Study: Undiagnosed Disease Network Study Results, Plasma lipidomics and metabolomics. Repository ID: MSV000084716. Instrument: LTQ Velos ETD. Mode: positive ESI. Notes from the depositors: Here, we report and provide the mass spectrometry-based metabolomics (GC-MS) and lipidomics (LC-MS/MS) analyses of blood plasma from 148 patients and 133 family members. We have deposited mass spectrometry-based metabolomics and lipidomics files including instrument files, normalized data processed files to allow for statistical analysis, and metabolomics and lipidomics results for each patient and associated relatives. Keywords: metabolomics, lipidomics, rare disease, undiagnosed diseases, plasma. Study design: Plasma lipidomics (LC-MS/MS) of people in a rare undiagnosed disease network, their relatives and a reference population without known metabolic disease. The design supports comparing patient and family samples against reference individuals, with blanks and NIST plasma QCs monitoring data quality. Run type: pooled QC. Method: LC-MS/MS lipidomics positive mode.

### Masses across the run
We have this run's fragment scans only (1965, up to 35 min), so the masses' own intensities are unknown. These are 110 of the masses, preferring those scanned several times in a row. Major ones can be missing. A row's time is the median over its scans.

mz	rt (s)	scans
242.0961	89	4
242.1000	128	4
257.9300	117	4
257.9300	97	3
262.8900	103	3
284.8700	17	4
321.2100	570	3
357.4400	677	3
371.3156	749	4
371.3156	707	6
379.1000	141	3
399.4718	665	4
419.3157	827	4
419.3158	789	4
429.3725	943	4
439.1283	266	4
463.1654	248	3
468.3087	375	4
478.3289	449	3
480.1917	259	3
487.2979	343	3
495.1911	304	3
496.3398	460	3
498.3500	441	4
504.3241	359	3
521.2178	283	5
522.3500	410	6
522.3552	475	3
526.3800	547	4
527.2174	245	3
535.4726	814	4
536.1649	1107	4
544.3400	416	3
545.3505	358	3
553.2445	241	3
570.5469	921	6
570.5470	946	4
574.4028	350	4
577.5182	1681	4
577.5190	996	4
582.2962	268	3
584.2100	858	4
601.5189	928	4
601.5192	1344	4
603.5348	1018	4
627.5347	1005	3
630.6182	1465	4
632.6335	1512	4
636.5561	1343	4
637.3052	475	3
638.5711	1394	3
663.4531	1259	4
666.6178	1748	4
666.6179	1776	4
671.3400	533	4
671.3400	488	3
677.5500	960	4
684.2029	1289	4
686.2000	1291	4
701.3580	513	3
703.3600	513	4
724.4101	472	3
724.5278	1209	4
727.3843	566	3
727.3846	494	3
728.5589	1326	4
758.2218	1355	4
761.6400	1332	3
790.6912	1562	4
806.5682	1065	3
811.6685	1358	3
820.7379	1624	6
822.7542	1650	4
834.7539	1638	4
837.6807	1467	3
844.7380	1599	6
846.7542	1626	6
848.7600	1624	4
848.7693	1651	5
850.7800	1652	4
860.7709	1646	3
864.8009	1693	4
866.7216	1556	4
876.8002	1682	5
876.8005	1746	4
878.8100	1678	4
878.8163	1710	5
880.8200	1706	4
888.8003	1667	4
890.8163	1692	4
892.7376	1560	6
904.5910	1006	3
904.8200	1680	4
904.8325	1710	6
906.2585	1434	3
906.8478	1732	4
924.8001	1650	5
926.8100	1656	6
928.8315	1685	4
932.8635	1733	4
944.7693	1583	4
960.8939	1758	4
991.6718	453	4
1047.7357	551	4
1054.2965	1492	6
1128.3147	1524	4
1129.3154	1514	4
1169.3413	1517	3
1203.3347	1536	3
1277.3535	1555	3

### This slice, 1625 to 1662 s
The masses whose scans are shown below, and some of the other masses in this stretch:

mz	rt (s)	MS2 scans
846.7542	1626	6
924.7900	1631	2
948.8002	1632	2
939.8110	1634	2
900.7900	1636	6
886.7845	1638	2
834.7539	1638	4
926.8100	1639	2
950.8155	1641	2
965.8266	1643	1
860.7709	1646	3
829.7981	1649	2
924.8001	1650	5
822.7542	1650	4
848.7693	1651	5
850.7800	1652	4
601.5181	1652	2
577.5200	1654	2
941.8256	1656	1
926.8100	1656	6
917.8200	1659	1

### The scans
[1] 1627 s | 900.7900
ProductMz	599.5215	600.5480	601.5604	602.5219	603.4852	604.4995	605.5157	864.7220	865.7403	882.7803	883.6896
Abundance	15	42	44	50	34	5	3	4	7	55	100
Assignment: Tentative composition C57H104NO6+. The selected precursor is its M+2 isotope peak.

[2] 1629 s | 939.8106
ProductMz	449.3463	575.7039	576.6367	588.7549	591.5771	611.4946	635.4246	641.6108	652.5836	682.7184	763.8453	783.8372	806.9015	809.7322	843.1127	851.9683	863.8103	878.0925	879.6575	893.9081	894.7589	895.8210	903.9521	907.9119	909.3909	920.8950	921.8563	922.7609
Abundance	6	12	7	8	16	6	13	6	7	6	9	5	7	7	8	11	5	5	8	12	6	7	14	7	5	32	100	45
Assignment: Tentative composition C59H107N2O6+. Another ion of the same compound would help confirm this.

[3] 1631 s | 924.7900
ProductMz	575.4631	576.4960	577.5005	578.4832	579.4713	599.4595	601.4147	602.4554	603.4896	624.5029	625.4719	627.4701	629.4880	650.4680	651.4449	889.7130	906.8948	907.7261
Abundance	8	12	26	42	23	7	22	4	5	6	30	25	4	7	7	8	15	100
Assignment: Ion formula C59H104NO6+; adduct and structure open. The selected precursor is its M+2 isotope peak.

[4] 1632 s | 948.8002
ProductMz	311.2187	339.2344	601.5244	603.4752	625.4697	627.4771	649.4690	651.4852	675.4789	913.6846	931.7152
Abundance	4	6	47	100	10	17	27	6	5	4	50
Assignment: Ion formula C61H106NO6+; adduct and structure open. A better scan would help confirm this.
Peak assignments:
  601.5244: C42H67NO+•
  603.4752: C41H63O3+
  625.4697: C39H63NO5+•
  649.4690: C41H63NO5+•

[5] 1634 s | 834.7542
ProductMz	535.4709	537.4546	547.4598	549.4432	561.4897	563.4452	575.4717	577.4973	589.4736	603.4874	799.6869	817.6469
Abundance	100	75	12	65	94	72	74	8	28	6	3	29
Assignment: Tentative composition C52H100NO6+.

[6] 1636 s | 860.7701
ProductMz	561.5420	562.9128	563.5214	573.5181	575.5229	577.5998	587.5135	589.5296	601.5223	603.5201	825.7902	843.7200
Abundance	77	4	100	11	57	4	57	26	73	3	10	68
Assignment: Ion formula C54H102NO6+; adduct and structure open.

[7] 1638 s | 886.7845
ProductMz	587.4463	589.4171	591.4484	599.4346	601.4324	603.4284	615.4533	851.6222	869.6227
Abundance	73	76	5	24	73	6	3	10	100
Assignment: Tentative composition C56H104NO6+. A better scan would help confirm this. Some main peaks are unassigned, so the spectrum may be mixed.

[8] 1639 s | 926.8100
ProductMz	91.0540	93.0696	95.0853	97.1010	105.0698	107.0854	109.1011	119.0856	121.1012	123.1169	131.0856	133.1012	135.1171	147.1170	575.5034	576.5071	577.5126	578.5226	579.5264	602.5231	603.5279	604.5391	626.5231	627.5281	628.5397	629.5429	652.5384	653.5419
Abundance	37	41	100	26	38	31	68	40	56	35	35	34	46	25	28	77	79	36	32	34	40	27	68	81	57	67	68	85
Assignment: Tentative composition C59H106NO6+.

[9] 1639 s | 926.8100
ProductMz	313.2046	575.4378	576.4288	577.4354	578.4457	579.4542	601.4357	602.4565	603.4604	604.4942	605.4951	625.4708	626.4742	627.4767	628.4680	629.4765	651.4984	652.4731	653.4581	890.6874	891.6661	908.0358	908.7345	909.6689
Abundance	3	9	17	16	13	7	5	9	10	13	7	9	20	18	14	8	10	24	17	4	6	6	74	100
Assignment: Ion formula C59H106NO6+; adduct and structure open. The selected precursor is its M+2 isotope peak.

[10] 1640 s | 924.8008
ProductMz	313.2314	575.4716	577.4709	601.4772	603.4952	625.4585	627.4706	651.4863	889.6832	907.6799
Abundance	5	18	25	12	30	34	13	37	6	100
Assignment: Ion formula C59H106NO6+; adduct and structure open. A better scan would help confirm this. Some main peaks are unassigned, so the spectrum may be mixed.

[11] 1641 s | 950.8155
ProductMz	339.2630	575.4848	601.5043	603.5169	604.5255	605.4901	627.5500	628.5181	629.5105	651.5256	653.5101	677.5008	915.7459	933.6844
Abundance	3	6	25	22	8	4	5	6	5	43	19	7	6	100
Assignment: Tentative composition C61H108NO6+.

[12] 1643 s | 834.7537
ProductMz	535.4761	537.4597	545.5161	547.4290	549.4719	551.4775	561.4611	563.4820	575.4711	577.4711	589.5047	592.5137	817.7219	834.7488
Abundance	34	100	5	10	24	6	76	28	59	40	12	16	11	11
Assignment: Ion formula C52H100NO6+; adduct and structure open. A better scan would help confirm this. Some main peaks are unassigned, so the spectrum may be mixed.

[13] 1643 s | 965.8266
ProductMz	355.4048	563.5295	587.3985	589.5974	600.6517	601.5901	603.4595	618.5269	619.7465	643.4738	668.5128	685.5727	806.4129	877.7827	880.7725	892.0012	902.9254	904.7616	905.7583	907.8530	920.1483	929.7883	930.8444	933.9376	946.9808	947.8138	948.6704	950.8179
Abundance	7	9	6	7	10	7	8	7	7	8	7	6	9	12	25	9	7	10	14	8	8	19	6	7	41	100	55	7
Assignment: Tentative composition C61H109N2O6+. Another ion of the same compound would help confirm this.
Peak assignments:
  355.4048: C23H51N2+
  563.5295: C39H67N2+
  603.4595: C37H63O6+
  618.5269: C42H68NO2+
  880.7725: C57H102NO5+ (C4H7NO lost)
  905.7583: C59H101O6+ (C2H8N2 lost)
  947.8138: C61H107N2O5+ (H2O lost)

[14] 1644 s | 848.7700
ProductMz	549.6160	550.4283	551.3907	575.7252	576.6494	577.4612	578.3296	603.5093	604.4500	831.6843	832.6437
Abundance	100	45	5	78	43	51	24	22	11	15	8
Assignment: Tentative composition C53H102NO6+.

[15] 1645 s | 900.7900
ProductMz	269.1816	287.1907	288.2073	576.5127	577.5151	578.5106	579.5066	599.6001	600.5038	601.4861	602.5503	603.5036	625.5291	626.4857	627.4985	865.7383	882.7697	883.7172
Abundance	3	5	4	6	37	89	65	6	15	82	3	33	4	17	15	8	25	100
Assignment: Ion formula C57H104NO6+; adduct and structure open. The selected precursor is its M+2 isotope peak.

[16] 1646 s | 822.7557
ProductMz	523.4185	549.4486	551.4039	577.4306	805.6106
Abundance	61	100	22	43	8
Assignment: Ion formula C51H100NO6+; adduct and structure open. A better scan would help confirm this. Some main peaks are unassigned, so the spectrum may be mixed.

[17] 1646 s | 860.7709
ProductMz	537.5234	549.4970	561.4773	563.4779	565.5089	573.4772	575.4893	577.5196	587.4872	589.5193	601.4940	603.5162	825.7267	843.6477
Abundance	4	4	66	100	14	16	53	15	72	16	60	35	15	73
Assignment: Tentative composition C54H102NO6+.

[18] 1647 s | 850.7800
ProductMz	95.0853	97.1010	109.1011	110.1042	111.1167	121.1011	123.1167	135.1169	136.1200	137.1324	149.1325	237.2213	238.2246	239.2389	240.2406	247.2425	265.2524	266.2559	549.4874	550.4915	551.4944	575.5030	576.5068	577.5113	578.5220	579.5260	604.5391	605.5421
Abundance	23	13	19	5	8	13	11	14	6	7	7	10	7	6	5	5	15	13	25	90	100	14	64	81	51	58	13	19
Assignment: Tentative composition C53H102NO6+. The selected precursor is its M+2 isotope peak.

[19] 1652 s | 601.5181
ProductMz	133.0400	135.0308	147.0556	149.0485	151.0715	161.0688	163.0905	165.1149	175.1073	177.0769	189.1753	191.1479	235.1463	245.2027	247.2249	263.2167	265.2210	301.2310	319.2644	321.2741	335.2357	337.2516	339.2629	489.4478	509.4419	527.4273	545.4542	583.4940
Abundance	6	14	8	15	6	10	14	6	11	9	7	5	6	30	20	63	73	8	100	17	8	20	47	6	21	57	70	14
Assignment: Tentative composition C39H69O4+. Some main peaks are unassigned, so the spectrum may be mixed.

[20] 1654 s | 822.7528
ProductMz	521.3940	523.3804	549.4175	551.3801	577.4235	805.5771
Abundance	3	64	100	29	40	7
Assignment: Tentative composition C51H100NO6+. A better scan would help confirm this. Some main peaks are unassigned, so the spectrum may be mixed.

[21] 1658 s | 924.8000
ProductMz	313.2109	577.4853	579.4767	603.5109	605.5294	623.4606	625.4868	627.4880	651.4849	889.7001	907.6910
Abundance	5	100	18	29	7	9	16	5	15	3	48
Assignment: Ion formula C59H106NO6+; adduct and structure open. A better scan would help confirm this.
Peak assignments:
  579.4767: C39H63O3+
  605.5294: C42H69O2+

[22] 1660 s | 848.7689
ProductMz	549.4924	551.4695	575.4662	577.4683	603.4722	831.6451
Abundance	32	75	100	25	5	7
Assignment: Tentative composition C53H102NO6+.

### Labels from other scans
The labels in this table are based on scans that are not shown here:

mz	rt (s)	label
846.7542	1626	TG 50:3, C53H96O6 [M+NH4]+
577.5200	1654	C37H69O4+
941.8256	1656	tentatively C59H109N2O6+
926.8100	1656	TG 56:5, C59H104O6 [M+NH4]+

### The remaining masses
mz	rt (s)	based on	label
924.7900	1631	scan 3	perhaps an isotope peak of C59H104NO6+
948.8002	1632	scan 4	probably C61H106NO6+
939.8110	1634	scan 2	tentatively C59H107N2O6+
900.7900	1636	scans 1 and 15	perhaps an isotope peak of C57H104NO6+
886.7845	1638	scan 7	tentatively C56H104NO6+ (the spectrum may be mixed)
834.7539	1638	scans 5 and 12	tentatively C52H100NO6+
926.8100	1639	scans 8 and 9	perhaps an isotope peak of C59H106NO6+
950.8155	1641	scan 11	tentatively C61H108NO6+
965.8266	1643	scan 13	tentatively C61H109N2O6+
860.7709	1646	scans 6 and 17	probably C54H102NO6+
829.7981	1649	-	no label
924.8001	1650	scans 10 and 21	probably C59H106NO6+ (the spectrum may be mixed)
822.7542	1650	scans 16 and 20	probably C51H100NO6+ (the spectrum may be mixed)
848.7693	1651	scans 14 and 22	tentatively C53H102NO6+
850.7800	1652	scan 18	perhaps an isotope peak of C53H102NO6+
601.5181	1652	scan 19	tentatively C39H69O4+ (the spectrum may be mixed)
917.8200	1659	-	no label